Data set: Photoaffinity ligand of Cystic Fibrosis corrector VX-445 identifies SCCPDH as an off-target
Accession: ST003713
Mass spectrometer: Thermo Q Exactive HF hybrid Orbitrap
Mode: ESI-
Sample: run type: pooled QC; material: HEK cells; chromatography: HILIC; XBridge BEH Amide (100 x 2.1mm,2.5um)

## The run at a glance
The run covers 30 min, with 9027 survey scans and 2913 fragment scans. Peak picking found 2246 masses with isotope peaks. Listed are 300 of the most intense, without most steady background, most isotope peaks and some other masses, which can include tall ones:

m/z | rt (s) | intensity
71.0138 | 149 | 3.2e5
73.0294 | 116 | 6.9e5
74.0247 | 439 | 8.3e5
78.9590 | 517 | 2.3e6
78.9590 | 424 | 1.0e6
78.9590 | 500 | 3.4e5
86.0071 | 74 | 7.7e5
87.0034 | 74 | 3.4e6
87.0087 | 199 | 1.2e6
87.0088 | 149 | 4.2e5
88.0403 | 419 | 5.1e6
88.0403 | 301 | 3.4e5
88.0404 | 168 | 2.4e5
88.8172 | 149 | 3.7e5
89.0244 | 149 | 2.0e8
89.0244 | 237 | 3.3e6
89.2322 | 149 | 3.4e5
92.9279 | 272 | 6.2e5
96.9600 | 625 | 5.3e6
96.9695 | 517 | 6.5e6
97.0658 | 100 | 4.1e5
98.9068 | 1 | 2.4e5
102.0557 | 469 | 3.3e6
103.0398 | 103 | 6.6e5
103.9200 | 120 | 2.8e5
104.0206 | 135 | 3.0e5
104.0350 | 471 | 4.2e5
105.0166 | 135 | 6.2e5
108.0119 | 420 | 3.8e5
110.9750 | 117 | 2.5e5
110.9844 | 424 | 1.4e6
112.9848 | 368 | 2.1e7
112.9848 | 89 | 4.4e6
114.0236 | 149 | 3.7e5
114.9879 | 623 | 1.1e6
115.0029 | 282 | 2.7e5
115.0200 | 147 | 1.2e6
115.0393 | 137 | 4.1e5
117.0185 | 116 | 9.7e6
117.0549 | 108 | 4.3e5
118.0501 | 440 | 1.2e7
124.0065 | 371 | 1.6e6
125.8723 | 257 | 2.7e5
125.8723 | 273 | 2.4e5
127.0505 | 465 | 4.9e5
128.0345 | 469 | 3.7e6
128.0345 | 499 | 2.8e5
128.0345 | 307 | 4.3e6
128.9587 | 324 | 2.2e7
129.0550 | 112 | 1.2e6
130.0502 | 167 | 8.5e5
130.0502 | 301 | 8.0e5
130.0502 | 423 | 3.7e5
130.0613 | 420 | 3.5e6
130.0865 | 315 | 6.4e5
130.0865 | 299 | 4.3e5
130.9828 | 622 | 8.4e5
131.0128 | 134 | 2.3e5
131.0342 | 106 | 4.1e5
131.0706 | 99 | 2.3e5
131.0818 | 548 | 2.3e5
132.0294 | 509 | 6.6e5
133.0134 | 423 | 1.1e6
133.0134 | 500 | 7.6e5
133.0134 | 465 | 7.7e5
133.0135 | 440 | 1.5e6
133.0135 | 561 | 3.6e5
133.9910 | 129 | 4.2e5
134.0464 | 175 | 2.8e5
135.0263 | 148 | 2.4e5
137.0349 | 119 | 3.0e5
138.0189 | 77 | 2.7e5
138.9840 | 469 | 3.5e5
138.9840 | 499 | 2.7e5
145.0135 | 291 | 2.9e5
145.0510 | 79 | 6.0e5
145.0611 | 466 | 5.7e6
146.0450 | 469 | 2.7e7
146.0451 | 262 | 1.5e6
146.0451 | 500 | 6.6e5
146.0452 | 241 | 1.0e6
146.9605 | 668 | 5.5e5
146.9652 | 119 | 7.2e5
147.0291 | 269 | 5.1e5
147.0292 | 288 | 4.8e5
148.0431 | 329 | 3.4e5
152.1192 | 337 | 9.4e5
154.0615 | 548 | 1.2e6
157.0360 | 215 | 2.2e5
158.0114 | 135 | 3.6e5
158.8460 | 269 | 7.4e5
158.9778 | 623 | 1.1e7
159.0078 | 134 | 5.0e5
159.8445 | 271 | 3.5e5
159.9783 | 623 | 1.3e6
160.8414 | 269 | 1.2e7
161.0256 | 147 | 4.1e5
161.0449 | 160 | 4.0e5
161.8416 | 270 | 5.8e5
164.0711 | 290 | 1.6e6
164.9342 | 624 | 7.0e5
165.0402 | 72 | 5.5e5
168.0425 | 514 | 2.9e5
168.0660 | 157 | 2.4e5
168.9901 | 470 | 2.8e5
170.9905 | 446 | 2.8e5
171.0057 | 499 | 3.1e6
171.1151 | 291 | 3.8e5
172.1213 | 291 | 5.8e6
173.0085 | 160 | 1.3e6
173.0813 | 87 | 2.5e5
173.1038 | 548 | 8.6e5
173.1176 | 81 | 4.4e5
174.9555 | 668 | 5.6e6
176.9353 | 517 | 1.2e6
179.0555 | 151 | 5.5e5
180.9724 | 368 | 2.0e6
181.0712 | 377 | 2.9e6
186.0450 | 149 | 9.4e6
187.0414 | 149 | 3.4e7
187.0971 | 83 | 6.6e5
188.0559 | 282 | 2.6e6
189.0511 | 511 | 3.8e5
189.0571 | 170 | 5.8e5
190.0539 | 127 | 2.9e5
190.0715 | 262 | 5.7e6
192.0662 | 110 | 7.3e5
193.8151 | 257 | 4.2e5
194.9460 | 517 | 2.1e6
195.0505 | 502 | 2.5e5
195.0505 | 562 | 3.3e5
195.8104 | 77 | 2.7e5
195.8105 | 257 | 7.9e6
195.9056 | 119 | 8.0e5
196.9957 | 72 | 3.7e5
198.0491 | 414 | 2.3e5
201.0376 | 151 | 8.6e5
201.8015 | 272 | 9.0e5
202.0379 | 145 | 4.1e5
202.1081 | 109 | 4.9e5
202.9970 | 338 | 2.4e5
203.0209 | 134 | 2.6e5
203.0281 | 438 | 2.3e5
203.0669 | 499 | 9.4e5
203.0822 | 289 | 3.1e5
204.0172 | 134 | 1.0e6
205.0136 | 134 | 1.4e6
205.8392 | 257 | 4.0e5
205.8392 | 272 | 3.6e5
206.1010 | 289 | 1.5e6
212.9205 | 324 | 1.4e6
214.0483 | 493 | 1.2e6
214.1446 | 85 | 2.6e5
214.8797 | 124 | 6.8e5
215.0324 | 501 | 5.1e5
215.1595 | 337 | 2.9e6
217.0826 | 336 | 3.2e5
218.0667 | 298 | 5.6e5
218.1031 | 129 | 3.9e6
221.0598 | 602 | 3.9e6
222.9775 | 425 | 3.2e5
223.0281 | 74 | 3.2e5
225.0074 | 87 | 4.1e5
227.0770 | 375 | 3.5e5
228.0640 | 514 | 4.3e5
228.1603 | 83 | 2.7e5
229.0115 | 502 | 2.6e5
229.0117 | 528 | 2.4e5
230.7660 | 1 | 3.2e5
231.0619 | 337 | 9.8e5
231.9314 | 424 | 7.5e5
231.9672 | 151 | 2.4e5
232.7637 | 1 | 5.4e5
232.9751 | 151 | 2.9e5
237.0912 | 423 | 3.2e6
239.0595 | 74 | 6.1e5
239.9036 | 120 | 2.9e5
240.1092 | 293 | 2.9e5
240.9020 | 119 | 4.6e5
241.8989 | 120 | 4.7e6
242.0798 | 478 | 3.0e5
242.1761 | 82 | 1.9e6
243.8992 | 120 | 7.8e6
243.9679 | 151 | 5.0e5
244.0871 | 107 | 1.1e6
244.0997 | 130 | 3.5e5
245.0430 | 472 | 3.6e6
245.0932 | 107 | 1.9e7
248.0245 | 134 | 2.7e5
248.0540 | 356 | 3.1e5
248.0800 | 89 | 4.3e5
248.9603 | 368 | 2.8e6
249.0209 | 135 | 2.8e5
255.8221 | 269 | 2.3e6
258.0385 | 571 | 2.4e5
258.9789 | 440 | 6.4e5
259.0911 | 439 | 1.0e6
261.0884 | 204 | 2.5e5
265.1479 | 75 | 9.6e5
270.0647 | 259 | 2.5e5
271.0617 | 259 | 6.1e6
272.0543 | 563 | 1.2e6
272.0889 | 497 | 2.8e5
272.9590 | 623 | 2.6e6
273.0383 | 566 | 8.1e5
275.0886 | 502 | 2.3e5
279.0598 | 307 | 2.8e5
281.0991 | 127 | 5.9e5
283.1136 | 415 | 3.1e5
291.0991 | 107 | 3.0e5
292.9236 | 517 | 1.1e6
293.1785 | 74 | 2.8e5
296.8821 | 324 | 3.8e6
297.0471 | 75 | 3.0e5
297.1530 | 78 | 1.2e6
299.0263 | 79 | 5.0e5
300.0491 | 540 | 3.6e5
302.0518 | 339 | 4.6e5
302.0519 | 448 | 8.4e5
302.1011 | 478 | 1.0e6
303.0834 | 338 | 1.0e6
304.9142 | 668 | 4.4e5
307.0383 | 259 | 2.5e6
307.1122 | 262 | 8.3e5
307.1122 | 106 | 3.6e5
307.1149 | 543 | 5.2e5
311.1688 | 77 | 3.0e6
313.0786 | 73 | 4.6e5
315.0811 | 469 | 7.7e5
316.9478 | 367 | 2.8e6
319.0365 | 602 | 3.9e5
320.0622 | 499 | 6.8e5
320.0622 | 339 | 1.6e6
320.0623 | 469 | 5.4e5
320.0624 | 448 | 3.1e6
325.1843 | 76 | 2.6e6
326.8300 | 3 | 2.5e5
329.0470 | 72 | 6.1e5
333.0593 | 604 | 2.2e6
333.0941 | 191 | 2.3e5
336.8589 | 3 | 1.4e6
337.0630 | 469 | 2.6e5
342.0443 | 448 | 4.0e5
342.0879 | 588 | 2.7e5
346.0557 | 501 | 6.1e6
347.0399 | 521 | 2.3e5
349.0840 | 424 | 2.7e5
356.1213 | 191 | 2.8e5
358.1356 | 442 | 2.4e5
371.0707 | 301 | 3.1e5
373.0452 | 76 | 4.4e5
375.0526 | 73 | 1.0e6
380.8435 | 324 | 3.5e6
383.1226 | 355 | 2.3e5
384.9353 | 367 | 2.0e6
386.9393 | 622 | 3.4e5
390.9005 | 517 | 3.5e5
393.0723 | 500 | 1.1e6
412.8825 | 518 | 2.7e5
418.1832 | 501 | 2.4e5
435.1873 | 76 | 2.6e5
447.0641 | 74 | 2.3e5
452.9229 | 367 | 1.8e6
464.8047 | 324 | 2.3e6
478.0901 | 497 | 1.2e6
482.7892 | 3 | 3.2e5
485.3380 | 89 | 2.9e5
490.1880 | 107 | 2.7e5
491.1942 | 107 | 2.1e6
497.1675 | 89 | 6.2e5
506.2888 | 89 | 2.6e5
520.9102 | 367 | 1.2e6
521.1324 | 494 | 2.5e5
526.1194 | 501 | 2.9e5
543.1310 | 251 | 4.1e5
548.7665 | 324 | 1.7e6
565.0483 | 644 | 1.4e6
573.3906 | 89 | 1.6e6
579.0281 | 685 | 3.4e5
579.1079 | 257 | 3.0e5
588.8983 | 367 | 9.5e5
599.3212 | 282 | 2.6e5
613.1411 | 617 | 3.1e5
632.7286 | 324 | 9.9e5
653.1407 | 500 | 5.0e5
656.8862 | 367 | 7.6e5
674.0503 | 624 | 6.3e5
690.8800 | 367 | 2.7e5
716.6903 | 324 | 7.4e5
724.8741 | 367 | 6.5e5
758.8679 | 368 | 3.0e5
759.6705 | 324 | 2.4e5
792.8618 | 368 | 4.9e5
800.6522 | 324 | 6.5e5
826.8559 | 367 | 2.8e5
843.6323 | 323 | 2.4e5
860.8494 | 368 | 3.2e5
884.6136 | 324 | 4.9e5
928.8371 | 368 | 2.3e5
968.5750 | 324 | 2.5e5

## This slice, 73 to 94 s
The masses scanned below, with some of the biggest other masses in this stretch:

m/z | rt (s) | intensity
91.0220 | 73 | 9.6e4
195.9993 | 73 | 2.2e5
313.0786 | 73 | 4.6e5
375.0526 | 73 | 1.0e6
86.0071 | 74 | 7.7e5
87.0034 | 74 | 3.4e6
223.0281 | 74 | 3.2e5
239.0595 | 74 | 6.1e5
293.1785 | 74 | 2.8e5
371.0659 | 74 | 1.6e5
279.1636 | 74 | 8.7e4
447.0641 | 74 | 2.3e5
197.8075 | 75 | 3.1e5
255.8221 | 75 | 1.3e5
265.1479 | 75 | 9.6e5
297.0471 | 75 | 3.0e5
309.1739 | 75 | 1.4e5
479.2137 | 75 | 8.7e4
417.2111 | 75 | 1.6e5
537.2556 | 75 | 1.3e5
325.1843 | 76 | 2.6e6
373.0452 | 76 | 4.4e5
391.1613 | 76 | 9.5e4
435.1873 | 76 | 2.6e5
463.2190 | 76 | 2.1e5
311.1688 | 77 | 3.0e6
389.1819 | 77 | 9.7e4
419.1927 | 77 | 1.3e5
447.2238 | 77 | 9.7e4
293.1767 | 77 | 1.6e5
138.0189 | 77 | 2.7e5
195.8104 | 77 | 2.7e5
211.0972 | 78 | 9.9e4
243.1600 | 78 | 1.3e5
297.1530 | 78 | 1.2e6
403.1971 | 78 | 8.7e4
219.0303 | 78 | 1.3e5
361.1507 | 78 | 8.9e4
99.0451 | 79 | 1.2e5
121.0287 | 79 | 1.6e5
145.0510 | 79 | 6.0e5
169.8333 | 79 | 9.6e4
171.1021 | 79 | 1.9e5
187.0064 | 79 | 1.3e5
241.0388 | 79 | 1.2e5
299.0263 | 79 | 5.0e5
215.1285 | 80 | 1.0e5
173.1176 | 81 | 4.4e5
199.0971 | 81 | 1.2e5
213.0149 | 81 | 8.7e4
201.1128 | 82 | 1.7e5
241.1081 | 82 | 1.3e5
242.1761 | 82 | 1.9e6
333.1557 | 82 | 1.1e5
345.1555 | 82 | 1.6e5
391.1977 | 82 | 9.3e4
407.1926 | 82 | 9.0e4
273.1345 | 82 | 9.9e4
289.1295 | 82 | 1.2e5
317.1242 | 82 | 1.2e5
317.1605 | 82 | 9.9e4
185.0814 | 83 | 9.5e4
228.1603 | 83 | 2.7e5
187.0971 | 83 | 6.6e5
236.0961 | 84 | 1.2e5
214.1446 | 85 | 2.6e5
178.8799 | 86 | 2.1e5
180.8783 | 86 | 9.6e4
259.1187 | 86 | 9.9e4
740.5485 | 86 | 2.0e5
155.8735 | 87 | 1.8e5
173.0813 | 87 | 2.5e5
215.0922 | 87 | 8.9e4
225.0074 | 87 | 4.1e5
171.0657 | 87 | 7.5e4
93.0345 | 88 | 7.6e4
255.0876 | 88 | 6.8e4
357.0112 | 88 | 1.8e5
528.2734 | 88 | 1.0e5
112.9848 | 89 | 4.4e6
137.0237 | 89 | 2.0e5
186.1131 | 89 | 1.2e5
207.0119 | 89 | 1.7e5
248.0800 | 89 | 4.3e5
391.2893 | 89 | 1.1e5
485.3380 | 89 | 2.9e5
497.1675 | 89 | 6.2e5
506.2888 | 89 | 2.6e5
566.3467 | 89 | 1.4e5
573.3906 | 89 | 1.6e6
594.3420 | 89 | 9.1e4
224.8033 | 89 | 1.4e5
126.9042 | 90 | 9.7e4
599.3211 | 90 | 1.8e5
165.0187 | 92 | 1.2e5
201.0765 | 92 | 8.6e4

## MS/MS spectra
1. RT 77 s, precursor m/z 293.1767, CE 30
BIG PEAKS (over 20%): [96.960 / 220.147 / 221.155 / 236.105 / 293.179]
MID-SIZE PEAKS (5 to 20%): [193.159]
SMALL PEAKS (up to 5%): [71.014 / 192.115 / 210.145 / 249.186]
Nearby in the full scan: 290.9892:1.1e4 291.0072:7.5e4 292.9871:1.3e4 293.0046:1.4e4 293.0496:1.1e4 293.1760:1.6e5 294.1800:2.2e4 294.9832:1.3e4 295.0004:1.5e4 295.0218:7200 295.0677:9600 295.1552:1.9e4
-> Level 2: Myristyl sulfate | C14H30O4S | [M-H]- | OS(=O)(=O)OCCCCCCCCCCCCCC Chain isomers are possible. Class: Organic acids and derivatives / Organic sulfuric acids and derivatives.
Peak formulas, by exact mass: 71.014 = C3H3O2- | 96.960 = HO4S- | 221.155 = C14H21O2- | 293.179 = C14H29O4S- (precursor)

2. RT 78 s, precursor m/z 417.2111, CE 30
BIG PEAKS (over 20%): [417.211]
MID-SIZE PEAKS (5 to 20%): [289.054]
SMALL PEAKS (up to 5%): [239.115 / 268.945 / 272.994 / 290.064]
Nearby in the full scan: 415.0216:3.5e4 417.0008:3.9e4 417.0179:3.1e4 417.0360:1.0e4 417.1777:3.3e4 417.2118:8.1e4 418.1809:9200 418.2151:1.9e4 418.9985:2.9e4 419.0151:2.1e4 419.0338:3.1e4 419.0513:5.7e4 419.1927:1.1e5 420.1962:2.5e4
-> Candidate ion formulas, none certain: C20H33O9-, score 0.33. The spectrum may be mixed.

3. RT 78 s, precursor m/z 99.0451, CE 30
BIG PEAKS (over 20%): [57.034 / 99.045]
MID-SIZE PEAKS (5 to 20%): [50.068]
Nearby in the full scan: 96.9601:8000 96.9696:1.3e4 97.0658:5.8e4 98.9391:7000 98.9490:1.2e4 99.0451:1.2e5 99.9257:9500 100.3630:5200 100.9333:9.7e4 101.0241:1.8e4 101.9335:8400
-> C5H7O2-; most likely C5H8O2 as [M-H]-. No structure assigned. This scan alone may not settle the call.
Peak formulas, by exact mass: 57.034 = C3H5O- (loss of C2H2O) | 99.045 = C5H7O2- (precursor)
Possible structures for C5H8O2 [M-H]- (probability): Acetylacetone, CC(=O)CC(C)=O: 24% | 4-hydroxy-3-penten-2-one, CC(=O)C=C(C)O: 7% | penta-1,3-diene-2,4-diol, C=C(O)C=C(C)O: 4% | not listed: 65%

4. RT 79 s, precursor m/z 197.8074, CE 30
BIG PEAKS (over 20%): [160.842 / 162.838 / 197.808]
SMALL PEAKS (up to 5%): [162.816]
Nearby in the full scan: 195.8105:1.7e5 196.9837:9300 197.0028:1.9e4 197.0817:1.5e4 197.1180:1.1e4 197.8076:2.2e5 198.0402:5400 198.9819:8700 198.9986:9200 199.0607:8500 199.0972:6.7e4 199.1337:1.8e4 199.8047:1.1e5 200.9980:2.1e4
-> Likely inorganic or metal-containing ion.

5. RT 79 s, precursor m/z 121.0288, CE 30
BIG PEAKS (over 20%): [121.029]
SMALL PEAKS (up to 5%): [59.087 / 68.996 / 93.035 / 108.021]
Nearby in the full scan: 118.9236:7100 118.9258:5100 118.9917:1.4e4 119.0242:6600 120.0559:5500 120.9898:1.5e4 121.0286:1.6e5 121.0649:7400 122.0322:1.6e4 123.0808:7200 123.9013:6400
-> C7H5O2-; most likely C7H6O2 as [M-H]-. No structure assigned.
Peak formulas, by exact mass: 93.035 = C6H5O- (loss of CO) | 121.029 = C7H5O2- (precursor)

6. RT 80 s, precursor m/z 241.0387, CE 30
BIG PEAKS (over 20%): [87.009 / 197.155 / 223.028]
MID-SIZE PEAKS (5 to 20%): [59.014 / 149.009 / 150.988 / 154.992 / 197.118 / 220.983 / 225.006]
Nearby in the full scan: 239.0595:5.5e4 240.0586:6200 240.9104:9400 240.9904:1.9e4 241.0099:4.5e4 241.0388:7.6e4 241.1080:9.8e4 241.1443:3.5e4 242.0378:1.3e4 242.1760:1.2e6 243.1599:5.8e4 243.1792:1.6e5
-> Neutral losses: H2O to 223.028. Candidate ion formulas, none certain: C8H9N4O3S-, score 0.49; C7H13O7S-, score 0.18. The spectrum may be mixed.

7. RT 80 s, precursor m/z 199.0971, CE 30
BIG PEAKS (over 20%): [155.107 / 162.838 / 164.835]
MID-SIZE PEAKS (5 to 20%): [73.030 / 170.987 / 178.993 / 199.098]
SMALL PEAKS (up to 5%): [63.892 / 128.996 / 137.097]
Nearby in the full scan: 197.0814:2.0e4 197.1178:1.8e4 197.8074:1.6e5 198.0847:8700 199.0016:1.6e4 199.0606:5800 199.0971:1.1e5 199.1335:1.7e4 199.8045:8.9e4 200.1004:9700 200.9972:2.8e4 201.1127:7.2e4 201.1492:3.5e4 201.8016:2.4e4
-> Composition C10H15O4-; not identified further.
Peak formulas, by exact mass: 73.030 = C3H5O2- | 137.097 = C9H13O- (loss of CH2O3) | 155.107 = C9H15O2- (loss of CO2) | 199.098 = C10H15O4- (precursor)

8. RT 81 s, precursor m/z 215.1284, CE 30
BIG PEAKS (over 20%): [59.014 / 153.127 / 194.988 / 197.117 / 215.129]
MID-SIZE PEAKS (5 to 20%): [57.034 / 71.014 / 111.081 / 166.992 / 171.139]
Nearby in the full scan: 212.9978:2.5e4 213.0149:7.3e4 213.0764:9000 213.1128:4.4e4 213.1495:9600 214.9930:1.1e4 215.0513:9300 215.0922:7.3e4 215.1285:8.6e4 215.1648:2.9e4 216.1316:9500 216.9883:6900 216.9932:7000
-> C11H19O4-; most likely C11H20O4 as [M-H]-. No structure assigned. Likely class: Fatty Acyls.
Peak formulas, by exact mass: 57.034 = C3H5O- | 59.014 = C2H3O2- | 71.014 = C3H3O2- | 111.081 = C7H11O- | 153.127 = C10H17O- (loss of CH2O3) | 171.139 = C10H19O2- (loss of CO2) | 197.117 = C11H17O3- (loss of H2O) | 215.129 = C11H19O4- (precursor)
Possible structures for C11H20O4 [M-H]- (probability): Undecanedioic acid, O=C(O)CCCCCCCCCC(=O)O: 24% | not listed: 76%

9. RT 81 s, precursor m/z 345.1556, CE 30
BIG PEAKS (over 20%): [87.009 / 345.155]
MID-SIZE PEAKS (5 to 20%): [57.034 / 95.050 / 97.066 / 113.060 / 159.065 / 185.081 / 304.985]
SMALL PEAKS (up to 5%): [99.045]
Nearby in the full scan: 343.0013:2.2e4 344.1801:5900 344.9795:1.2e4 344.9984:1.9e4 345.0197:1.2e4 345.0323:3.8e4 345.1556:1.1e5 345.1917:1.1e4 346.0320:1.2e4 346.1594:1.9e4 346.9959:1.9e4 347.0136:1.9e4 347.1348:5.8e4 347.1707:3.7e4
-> Ion formula probably C16H25O8-. The call may need more than this one scan.
Peak formulas, by exact mass: 57.034 = C3H5O- | 87.009 = C3H3O3- | 95.050 = C6H7O- | 97.066 = C6H9O- | 99.045 = C5H7O2- | 113.060 = C6H9O2- | 159.065 = C7H11O4- | 185.081 = C9H13O4- | 345.155 = C16H25O8- (precursor)

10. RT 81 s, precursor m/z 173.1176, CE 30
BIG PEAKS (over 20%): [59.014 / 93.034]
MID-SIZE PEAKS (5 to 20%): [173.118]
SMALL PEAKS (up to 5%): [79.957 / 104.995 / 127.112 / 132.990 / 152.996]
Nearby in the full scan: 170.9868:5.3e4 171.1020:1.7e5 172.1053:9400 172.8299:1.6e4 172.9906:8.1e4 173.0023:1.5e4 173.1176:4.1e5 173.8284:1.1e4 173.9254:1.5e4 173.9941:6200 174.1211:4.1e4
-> Candidate ion formulas, none certain: C9H17O3-, score 0.89. If C9H17O3-: peaks explained: 93.034 C6H5O-, 59.014 C2H3O2-.

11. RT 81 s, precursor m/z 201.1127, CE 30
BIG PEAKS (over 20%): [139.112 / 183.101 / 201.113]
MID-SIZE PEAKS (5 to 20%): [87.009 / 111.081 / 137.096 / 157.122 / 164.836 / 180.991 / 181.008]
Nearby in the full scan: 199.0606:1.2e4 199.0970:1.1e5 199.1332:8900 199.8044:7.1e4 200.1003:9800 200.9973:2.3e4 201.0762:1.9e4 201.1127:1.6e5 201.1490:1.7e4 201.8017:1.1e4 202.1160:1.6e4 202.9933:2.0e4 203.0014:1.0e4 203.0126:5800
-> Composition C10H17O4-; not identified further. Likely class: Fatty Acyls.
Peak formulas, by exact mass: 87.009 = C3H3O3- | 111.081 = C7H11O- (loss of C3H6O3) | 137.096 = C9H13O- (loss of CH2O2 + H2O) | 139.112 = C9H15O- (loss of CH2O3) | 157.122 = C9H17O2- (loss of CO2) | 183.101 = C10H15O3- (loss of H2O) | 201.113 = C10H17O4- (precursor)

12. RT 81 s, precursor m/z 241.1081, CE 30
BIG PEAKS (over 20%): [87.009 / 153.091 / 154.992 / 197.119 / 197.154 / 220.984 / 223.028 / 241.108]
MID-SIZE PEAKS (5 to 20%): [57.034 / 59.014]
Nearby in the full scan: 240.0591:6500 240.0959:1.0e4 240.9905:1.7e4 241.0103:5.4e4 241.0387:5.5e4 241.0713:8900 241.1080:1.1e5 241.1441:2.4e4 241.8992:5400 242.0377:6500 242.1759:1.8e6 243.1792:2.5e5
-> Ion formula probably C12H17O5-. This ion alone may not settle the call. The spectrum may be mixed.

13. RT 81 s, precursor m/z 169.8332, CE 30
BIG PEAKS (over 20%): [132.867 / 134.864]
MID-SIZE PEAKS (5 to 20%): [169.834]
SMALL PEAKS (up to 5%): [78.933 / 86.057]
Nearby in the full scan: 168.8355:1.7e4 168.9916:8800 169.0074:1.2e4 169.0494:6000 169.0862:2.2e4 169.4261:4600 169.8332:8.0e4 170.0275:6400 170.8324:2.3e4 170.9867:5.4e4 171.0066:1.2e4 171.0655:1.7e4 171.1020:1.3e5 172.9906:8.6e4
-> Likely inorganic or metal-containing ion.

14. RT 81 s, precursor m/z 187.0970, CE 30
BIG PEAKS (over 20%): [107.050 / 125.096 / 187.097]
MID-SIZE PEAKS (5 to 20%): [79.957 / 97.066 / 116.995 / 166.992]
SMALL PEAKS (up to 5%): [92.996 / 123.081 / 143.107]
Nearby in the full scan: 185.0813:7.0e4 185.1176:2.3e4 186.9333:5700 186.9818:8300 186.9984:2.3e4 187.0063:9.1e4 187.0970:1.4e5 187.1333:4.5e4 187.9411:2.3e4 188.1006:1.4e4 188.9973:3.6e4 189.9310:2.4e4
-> Likely Azelaic acid, O=C(O)CCCCCCCC(=O)O (C9H16O4, [M-H]-). Likely class: Fatty Acyls. The spectrum may be mixed.
Peak formulas, by exact mass: 97.066 = C6H9O- (loss of C3H6O3) | 107.050 = C7H7O- | 123.081 = C8H11O- (loss of CH2O2 + H2O) | 125.096 = C8H13O- (loss of CH2O3) | 187.097 = C9H15O4- (precursor)
Possible structures for C9H16O4 [M-H]- (probability): Azelaic acid, O=C(O)CCCCCCCC(=O)O: 87% | not listed: 13%

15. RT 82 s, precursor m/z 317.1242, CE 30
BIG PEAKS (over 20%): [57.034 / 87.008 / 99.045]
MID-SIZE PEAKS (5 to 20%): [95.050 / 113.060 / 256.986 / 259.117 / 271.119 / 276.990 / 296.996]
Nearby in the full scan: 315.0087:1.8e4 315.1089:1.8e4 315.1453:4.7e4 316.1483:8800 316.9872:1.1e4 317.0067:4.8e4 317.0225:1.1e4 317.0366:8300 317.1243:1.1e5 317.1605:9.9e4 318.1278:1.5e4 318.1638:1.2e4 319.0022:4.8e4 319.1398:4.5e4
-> Composition C14H21O8-; not identified further.
Peak formulas, by exact mass: 57.034 = C3H5O- | 87.008 = C3H3O3- | 95.050 = C6H7O- | 99.045 = C5H7O2- | 113.060 = C6H9O2- | 259.117 = C12H19O6- (loss of C2H2O2) | 271.119 = C13H19O6- (loss of CH2O2)

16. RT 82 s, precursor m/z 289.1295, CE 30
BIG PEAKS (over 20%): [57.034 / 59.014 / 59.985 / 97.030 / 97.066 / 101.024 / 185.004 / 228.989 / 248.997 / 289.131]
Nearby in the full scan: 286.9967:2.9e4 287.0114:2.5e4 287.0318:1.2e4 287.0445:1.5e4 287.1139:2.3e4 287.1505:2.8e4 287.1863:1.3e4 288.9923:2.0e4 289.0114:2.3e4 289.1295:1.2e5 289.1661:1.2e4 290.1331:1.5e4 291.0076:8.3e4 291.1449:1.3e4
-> No confident match or formula.

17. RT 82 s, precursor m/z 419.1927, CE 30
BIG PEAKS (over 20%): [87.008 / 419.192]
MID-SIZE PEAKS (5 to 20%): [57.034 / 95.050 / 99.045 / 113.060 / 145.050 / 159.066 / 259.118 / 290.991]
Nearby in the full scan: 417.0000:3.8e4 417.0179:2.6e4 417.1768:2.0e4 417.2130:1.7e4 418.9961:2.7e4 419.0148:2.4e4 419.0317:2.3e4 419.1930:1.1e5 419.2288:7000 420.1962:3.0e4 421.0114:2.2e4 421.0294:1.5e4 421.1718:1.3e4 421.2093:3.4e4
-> Candidate ion formulas, none certain: C19H31O10-, score 0.64; C20H27N4O6-, score 0.25. If C19H31O10-: fragment formulas: 259.118 C12H19O6-, 159.066 C7H11O4-, 145.050 C6H9O4-, 113.060 C6H9O2-, 99.045 C5H7O2-, 95.050 C6H7O-, 87.008 C3H3O3-, 57.034 C3H5O-.

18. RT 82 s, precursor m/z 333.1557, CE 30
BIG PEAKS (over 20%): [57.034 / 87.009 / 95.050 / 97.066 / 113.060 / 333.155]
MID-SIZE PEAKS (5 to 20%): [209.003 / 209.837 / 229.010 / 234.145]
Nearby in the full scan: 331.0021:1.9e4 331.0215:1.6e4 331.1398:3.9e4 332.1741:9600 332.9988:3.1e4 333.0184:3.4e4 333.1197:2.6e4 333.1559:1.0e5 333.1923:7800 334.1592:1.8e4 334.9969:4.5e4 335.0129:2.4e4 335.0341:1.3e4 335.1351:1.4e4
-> Candidate ion formulas, none certain: C15H25O8-, score 0.69. If C15H25O8-: assigned product ions: 113.060 C6H9O2-, 97.066 C6H9O-, 95.050 C6H7O-, 87.009 C3H3O3-, 57.034 C3H5O-. The spectrum may be mixed.

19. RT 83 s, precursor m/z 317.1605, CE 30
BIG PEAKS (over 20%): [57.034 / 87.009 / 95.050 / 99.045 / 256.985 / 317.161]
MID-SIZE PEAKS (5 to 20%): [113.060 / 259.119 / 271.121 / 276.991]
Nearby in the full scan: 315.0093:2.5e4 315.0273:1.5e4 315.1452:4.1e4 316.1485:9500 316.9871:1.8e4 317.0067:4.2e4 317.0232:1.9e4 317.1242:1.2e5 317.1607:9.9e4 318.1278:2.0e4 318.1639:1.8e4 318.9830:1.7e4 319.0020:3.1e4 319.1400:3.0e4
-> Candidate ion formulas, none certain: C15H25O7-, score 0.75. If C15H25O7-: peaks explained: 271.121 C13H19O6-, 259.119 C12H19O6-, 113.060 C6H9O2-, 99.045 C5H7O2-, 95.050 C6H7O-, 87.009 C3H3O3-, 57.034 C3H5O-. The spectrum may be mixed.

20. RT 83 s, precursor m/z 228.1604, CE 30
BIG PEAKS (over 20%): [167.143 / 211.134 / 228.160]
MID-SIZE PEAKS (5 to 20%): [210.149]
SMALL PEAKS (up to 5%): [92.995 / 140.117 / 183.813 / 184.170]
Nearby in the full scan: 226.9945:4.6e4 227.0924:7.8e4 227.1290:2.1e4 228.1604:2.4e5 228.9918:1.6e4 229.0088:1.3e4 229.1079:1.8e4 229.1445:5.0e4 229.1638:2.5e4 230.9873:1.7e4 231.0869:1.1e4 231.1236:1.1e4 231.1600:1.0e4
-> C12H22NO3-; most likely C12H23NO3 as [M-H]-. No structure assigned. Likely class: Fatty Acyls.
Peak formulas, by exact mass: 167.143 = C11H19O- (loss of CH3NO2) | 184.170 = C11H22NO- (loss of CO2) | 210.149 = C12H20NO2- (loss of H2O) | 211.134 = C12H19O3- (loss of NH3) | 228.160 = C12H22NO3- (precursor)
Possible structures for C12H23NO3 [M-H]- (probability): 12-amino-12-oxododecanoic acid, NC(=O)CCCCCCCCCCC(=O)O (in silico): 12% | not listed: 88%

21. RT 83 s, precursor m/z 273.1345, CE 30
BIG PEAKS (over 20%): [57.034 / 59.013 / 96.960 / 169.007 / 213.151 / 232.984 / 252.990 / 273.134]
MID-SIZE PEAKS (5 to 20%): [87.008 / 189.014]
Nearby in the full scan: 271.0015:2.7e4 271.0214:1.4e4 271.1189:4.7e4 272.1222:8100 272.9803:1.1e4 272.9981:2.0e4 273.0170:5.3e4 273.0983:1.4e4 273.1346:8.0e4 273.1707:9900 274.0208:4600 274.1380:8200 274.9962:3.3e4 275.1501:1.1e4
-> Composition C13H21O6-; not identified further. This ion alone may not settle the call.
Peak formulas, by exact mass: 57.034 = C3H5O- | 59.013 = C2H3O2- | 87.008 = C3H3O3- | 273.134 = C13H21O6- (precursor)

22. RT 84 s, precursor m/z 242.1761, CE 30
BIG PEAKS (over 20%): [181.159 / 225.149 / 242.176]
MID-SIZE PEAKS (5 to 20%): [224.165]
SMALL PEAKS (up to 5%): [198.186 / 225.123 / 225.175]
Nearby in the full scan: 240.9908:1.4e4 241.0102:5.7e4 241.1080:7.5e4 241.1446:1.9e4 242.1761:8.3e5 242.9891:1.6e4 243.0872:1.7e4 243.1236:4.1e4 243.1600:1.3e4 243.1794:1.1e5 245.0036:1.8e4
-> C13H24NO3-; most likely C13H25NO3 as [M-H]-. No structure assigned. Likely class: Fatty Acyls.
Peak formulas, by exact mass: 181.159 = C12H21O- (loss of CH3NO2) | 198.186 = C12H24NO- (loss of CO2) | 224.165 = C13H22NO2- (loss of H2O) | 225.149 = C13H21O3- (loss of NH3) | 242.176 = C13H24NO3- (precursor)
Possible structures for C13H25NO3 [M-H]- (probability): 13-amino-13-oxotridecanoic acid, NC(=O)CCCCCCCCCCCC(=O)O (in silico): 17% | not listed: 83%

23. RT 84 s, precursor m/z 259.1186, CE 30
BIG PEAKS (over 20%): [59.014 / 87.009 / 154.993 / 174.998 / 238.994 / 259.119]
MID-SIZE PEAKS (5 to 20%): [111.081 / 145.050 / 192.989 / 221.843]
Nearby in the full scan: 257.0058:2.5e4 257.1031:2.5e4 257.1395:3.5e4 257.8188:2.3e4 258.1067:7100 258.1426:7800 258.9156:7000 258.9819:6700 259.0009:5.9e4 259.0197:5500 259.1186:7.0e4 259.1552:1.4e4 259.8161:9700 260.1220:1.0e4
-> Ion formula probably C12H19O6-. The spectrum may be mixed.
Peak formulas, by exact mass: 59.014 = C2H3O2- | 87.009 = C3H3O3- | 111.081 = C7H11O- | 145.050 = C6H9O4- | 259.119 = C12H19O6- (precursor)

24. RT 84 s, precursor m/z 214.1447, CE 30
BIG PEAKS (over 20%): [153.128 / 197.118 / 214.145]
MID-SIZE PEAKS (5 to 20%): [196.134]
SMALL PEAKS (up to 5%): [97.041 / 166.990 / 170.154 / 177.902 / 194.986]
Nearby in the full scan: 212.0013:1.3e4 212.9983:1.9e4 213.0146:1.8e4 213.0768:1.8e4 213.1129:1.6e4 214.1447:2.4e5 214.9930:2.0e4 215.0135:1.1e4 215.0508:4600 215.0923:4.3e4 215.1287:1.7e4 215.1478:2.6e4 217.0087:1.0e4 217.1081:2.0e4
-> C11H20NO3-; most likely C11H21NO3 as [M-H]-. No structure assigned. Likely class: Fatty Acyls.
Peak formulas, by exact mass: 153.128 = C10H17O- (loss of CH3NO2) | 170.154 = C10H20NO- (loss of CO2) | 196.134 = C11H18NO2- (loss of H2O) | 197.118 = C11H17O3- (loss of NH3) | 214.145 = C11H20NO3- (precursor)
Possible structures for C11H21NO3 [M-H]- (probability): 11-amino-11-oxoundecanoic acid, NC(=O)CCCCCCCCCC(=O)O (in silico): 15% | not listed: 85%

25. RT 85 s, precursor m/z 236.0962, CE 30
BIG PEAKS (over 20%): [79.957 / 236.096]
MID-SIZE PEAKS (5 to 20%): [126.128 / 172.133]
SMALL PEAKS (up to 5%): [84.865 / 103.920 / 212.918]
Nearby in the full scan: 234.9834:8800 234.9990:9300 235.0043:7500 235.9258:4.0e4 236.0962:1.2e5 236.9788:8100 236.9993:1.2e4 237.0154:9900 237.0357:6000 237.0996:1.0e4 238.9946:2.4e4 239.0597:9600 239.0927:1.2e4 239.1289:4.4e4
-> C9H18NO4S-; most likely C9H19NO4S as [M-H]-. No structure assigned.
Peak formulas, by exact mass: 126.128 = C8H16N- | 172.133 = C9H18NO2- (loss of O2S) | 236.096 = C9H18NO4S- (precursor)
Possible structures for C9H19NO4S [M-H]- (probability): (dibutylamino)-oxomethanesulfonic acid, CCCCN(CCCC)C(=O)S(=O)(=O)O: 11% | not listed: 89%

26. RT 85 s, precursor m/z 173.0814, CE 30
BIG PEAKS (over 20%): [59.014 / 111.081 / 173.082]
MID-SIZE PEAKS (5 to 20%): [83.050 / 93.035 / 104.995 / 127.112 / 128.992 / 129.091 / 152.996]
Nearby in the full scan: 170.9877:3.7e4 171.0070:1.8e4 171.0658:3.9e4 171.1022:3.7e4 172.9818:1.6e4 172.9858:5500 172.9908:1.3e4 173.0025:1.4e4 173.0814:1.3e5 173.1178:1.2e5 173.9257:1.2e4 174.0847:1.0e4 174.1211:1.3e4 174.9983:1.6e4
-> Composition C8H13O4-; not identified further. Likely class: Fatty Acyls.
Peak formulas, by exact mass: 59.014 = C2H3O2- | 83.050 = C5H7O- (loss of C3H6O3) | 93.035 = C6H5O- | 111.081 = C7H11O- (loss of CH2O3) | 129.091 = C7H13O2- (loss of CO2) | 173.082 = C8H13O4- (precursor)

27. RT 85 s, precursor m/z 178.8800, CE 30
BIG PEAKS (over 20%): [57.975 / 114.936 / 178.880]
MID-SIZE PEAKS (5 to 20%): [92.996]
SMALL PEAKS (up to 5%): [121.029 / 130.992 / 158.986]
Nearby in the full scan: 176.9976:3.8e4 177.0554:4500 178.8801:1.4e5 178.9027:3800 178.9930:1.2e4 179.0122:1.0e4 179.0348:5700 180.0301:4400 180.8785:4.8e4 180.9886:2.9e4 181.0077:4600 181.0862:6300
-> Likely inorganic or metal-containing ion.

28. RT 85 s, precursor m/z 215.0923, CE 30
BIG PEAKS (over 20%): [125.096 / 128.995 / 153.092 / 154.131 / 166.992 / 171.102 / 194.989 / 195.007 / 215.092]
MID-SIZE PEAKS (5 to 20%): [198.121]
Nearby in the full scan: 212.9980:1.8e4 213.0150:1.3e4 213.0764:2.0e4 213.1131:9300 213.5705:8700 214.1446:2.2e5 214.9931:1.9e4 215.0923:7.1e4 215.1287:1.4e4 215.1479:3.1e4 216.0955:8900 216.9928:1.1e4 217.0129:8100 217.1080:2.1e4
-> Composition C10H15O5-; not identified further.

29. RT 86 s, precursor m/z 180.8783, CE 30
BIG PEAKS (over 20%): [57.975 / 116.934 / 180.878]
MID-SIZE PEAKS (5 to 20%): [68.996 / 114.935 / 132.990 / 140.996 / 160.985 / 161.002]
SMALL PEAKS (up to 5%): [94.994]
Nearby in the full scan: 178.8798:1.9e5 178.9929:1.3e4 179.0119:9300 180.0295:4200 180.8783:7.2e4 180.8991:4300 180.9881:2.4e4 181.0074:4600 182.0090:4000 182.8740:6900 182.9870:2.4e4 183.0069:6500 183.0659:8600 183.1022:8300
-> Likely inorganic or metal-containing ion.

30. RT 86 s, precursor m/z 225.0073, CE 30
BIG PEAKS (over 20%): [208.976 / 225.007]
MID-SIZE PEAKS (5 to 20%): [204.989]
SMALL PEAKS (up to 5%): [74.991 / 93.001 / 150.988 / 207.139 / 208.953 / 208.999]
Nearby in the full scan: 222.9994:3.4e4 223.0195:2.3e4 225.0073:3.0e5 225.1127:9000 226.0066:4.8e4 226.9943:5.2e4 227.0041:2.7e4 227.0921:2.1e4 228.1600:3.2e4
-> Candidate ion formulas, none certain: C6H9O7S-, score 0.32.

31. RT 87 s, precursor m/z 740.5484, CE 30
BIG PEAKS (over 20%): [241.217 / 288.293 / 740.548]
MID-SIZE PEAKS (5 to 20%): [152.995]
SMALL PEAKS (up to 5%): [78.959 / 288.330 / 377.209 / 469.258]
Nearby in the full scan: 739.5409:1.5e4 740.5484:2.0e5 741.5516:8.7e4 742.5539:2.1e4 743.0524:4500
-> Candidate ion formulas, none certain: C38H79NO10P-, score 0.35.

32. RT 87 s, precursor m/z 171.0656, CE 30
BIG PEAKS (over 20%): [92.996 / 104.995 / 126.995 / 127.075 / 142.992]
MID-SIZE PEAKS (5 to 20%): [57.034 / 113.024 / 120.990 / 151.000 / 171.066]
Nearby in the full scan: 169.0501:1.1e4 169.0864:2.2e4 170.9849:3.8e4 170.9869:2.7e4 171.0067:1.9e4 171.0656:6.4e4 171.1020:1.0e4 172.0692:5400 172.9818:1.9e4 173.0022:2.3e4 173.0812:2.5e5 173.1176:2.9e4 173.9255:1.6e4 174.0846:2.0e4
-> Neutral losses: CO2 to 127.075. The spectrum may be mixed.

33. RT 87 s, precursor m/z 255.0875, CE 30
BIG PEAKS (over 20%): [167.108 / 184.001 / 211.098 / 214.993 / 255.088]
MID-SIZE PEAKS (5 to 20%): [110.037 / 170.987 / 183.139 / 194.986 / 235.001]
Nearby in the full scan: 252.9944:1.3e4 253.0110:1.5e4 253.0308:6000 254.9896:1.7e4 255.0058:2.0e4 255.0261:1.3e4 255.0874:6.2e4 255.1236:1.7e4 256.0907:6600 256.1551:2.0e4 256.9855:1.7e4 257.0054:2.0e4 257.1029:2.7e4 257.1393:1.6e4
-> C12H15O6-; most likely C12H16O6 as [M-H]-. No structure assigned. The spectrum may be mixed.
Peak formulas, by exact mass: 167.108 = C10H15O2- (loss of C2O4) | 211.098 = C11H15O4- (loss of CO2) | 255.088 = C12H15O6- (precursor)
Possible structures for C12H16O6 [M-H]- (probability): Viridicatic acid, CCCCCC(=O)C1=C(O)C(CC(=O)O)OC1=O: 21% | Threo-Telfairic acid, CCC(=CC=CC(C(=O)O)C(C)C(=O)O)C(=O)O: 5% | not listed: 74%

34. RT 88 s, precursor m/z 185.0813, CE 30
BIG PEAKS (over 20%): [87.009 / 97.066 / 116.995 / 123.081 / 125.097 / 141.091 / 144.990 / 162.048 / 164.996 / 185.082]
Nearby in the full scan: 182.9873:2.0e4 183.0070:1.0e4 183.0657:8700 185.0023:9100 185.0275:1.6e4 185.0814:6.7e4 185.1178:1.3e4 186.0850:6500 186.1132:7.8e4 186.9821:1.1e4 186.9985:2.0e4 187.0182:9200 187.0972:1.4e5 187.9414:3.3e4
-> Composition C9H13O4-; not identified further.
Peak formulas, by exact mass: 87.009 = C3H3O3- (loss of C6H10O) | 97.066 = C6H9O- (loss of C3H4O3) | 123.081 = C8H11O- (loss of CH2O3) | 141.091 = C8H13O2- (loss of CO2) | 185.082 = C9H13O4- (precursor)

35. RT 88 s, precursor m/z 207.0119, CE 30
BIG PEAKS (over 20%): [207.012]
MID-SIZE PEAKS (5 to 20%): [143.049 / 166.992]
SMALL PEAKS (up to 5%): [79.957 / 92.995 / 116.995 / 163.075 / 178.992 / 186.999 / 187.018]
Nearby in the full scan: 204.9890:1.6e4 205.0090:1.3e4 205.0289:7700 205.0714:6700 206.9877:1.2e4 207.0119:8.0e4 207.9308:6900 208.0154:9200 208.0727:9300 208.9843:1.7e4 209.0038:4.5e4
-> C10H7O3S-; most likely C10H8O3S as [M-H]-. No structure assigned.

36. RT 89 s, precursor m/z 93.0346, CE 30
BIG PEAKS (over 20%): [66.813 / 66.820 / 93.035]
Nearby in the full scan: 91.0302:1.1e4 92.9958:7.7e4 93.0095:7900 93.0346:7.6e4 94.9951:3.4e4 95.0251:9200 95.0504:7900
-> Ion formula probably C6H5O-. Possibly formed in the source. The spectrum may be mixed.

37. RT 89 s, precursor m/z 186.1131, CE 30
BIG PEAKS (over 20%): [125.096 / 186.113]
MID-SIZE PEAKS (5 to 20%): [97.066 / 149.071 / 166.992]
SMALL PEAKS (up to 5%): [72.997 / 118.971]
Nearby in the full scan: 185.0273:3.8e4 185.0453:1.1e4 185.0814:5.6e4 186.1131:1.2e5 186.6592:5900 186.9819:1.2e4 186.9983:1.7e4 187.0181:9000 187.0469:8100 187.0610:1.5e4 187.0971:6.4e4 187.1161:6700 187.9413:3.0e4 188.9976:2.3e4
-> C9H16NO3-; most likely C9H17NO3 as [M-H]-. No structure assigned.
Peak formulas, by exact mass: 97.066 = C6H9O- (loss of C3H7NO2) | 125.096 = C8H13O- (loss of CH3NO2) | 186.113 = C9H16NO3- (precursor)

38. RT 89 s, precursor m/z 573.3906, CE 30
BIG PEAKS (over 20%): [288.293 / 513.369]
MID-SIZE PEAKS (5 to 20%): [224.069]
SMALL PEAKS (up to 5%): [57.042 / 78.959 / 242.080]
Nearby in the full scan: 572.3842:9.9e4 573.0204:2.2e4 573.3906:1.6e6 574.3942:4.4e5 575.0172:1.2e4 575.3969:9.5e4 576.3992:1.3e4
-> Neutral losses: C2H4O2 to 513.369. Candidate ion formulas, none certain: C31H58O7P-, score 0.64; C33H53N2O6-, score 0.16. Top candidate: [M-H]- of C31H59O7P.

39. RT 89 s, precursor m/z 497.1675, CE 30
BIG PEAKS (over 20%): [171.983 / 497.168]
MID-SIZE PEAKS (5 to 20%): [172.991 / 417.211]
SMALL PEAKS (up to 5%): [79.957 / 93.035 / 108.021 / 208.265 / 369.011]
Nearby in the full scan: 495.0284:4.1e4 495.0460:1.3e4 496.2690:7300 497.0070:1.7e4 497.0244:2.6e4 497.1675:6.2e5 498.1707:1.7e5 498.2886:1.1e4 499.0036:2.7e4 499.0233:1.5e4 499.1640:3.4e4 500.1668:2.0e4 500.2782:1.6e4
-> C24H33O7S2-; most likely C24H34O7S2 as [M-H]-. No structure assigned. Likely class: Benzene and substituted derivatives.
Peak formulas, by exact mass: 93.035 = C6H5O- | 172.991 = C6H5O4S- | 417.211 = C24H33O4S- (loss of SO3) | 497.168 = C24H33O7S2- (precursor)
Possible structures for C24H34O7S2 [M-H]- (probability): 4-dodecyl-2-(4-sulfophenoxy)benzenesulfonic acid, CCCCCCCCCCCCc1ccc(S(=O)(=O)O)c(Oc2ccc(S(=O)(=O)O)cc2)c1: 22% | 2-dodecyl-4-(4-sulfophenoxy)benzenesulfonic acid, CCCCCCCCCCCCc1cc(Oc2ccc(S(=O)(=O)O)cc2)ccc1S(=O)(=O)O: 7% | 2-dodecyl-6-(4-sulfophenoxy)benzenesulfonic acid, CCCCCCCCCCCCc1cccc(Oc2ccc(S(=O)(=O)O)cc2)c1S(=O)(=O)O: 7% | 2-dodecyl-3-(2-sulfophenoxy)benzenesulfonic acid, CCCCCCCCCCCCc1c(Oc2ccccc2S(=O)(=O)O)cccc1S(=O)(=O)O: 5% | 5-dodecyl-2-(4-sulfophenoxy)benzenesulfonic acid, CCCCCCCCCCCCc1ccc(Oc2ccc(S(=O)(=O)O)cc2)c(S(=O)(=O)O)c1: 4% | not listed: 55%

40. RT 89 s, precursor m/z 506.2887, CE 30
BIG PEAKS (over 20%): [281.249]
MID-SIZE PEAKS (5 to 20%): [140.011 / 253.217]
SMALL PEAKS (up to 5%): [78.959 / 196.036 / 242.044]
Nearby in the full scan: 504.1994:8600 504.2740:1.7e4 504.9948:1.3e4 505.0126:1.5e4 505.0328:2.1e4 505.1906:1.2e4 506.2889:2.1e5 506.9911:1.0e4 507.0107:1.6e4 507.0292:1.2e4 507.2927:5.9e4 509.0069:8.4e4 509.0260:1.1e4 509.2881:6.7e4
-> C24H45NO8P-; most likely C24H46NO8P as [M-H]-. No structure assigned. Likely class: Glycerophospholipids.
Peak formulas, by exact mass: 78.959 = O3P- | 140.011 = C2H7NO4P- | 253.217 = C16H29O2- | 281.249 = C18H33O2-
Possible structures for C24H46NO8P [M-H]- (probability): CCCCCCCCC=CCCCCCCCC(=O)OCC(COP(=O)(O)OCCN)OC=O (in silico): 15% | CCCCCCCCC=CCCCCCCCC(=O)OC(COC=O)COP(=O)(O)OCCN (in silico): 8% | not listed: 77%

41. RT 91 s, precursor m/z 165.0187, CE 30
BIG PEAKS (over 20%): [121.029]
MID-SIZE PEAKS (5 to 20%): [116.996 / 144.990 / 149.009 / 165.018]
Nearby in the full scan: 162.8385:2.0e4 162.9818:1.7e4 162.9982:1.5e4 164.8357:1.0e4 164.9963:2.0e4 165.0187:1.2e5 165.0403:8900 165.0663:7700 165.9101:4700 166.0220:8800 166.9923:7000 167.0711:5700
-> C8H5O4-; most likely C8H6O4 as [M-H]-. No structure assigned.
Peak formulas, by exact mass: 121.029 = C7H5O2- (loss of CO2) | 165.018 = C8H5O4- (precursor)
Possible structures for C8H6O4 [M-H]- (probability): Terephthalic acid, O=C(O)c1ccc(C(=O)O)cc1: 27% | not listed: 73%

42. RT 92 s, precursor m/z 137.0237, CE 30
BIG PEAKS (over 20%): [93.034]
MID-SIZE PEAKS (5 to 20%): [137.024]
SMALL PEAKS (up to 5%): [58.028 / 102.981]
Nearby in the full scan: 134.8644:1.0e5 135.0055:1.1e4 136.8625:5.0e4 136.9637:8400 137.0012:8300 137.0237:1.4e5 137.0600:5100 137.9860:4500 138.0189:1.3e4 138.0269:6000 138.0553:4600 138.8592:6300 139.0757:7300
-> C7H5O3-; most likely C7H6O3 as [M-H]-. No structure assigned.
Peak formulas, by exact mass: 93.034 = C6H5O- (loss of CO2) | 137.024 = C7H5O3- (precursor)
Possible structures for C7H6O3 [M-H]- (probability): Salicylic acid, O=C(O)c1ccccc1O: 32% | 4-Hydroxybenzoic acid, O=C(O)c1ccc(O)cc1: 4% | 3-hydroxybenzoic acid, O=C(O)c1cccc(O)c1: 3% | not listed: 61%

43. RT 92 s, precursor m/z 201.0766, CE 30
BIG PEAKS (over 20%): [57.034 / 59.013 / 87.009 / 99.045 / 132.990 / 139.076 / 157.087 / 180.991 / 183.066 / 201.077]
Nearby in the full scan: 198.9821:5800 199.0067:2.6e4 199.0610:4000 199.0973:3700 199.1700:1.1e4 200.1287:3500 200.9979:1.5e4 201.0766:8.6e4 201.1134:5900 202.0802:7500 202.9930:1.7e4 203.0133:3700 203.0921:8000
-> Level 3: related to the [M-H]- ion of 3-Hydroxyglutaric acid, O=C(O)CC(O)CC(=O)O, with +C4H6 (+54.0470 Da). Ion C9H13O5-, neutral C9H14O5. The link is tentative.
Peak formulas, by exact mass: 57.034 = C3H5O- | 59.013 = C2H3O2- | 87.009 = C3H3O3- | 99.045 = C5H7O2- | 139.076 = C8H11O2- (loss of CH2O3) | 157.087 = C8H13O3- (loss of CO2) | 183.066 = C9H11O4- (loss of H2O) | 201.077 = C9H13O5- (precursor)

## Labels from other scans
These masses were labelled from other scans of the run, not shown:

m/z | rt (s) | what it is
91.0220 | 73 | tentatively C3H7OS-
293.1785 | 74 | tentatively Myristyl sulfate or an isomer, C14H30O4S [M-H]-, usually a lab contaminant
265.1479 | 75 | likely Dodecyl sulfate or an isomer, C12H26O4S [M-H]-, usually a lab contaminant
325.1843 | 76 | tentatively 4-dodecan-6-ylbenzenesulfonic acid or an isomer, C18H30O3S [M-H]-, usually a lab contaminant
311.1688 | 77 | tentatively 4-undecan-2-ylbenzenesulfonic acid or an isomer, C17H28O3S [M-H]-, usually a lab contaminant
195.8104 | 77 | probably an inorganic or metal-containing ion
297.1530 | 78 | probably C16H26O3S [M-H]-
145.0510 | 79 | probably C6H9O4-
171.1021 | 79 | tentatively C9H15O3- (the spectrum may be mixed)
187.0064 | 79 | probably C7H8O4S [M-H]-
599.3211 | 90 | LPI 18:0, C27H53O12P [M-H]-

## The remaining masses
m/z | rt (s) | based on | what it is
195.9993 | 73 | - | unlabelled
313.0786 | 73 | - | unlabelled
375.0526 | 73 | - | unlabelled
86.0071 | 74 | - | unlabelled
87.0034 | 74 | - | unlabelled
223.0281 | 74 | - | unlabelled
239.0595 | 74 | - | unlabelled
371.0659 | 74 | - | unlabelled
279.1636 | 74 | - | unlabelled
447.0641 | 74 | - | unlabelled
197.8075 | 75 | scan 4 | probably an inorganic or metal-containing ion
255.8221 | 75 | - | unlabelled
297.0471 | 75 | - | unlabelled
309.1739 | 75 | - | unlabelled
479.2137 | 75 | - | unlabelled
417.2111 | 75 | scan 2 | unlabelled
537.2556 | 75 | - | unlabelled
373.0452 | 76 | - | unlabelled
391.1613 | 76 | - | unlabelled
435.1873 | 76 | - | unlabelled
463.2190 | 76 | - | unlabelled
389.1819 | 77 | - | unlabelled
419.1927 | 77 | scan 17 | unlabelled
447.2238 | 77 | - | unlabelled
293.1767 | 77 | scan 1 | putatively Myristyl sulfate or an isomer, C14H30O4S [M-H]-, usually a lab contaminant
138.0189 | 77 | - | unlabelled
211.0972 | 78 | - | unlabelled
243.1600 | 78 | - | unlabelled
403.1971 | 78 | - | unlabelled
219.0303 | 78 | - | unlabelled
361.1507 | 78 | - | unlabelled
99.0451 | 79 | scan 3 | probably C5H8O2 [M-H]-
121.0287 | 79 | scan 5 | probably C7H6O2 [M-H]-
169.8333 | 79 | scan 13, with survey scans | probably an isotope peak of 167.8361
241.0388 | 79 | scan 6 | unlabelled
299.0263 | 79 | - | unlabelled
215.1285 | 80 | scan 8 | probably C11H20O4 [M-H]-
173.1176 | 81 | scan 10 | unlabelled
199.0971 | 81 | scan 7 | C10H15O4-
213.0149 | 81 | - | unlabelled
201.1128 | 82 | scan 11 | C10H17O4-
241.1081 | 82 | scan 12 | tentatively C12H17O5- (the spectrum may be mixed)
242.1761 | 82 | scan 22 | probably C13H25NO3 [M-H]-
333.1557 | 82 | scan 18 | unlabelled
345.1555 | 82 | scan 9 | tentatively C16H25O8-
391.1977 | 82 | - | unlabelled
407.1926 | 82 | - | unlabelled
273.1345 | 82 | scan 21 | probably C13H21O6-
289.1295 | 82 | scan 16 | unlabelled
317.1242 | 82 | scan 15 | C14H21O8-
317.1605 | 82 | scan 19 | unlabelled
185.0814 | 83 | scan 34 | C9H13O4-
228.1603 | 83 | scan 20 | probably C12H23NO3 [M-H]-
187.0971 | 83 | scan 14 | likely Azelaic acid, C9H16O4 [M-H]- (the spectrum may be mixed)
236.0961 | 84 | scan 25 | probably C9H19NO4S [M-H]-
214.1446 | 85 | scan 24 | probably C11H21NO3 [M-H]-
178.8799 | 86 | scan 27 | probably an inorganic or metal-containing ion
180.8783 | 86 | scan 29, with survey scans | probably an isotope peak of 178.8799
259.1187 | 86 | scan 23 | tentatively C12H19O6- (the spectrum may be mixed)
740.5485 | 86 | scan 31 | unlabelled
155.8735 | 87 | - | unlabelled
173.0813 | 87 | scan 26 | C8H13O4-
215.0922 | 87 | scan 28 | probably C10H15O5-
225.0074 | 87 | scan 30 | unlabelled
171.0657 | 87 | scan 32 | unlabelled
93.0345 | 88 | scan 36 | tentatively C6H5O- (the spectrum may be mixed)
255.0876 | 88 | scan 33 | probably C12H16O6 [M-H]- (the spectrum may be mixed)
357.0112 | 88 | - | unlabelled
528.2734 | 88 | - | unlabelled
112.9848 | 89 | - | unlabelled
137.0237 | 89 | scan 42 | probably C7H6O3 [M-H]-
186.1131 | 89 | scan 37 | probably C9H17NO3 [M-H]-
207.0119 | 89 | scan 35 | probably C10H8O3S [M-H]-
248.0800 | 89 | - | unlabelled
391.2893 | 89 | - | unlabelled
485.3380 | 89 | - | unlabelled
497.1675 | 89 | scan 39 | probably C24H34O7S2 [M-H]-
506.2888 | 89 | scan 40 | probably C24H46NO8P [M-H]-
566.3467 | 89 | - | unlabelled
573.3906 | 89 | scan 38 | unlabelled
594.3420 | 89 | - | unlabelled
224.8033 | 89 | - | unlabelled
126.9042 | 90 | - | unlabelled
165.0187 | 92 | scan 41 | probably C8H6O4 [M-H]-
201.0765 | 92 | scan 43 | probably C9H14O5 [M-H]-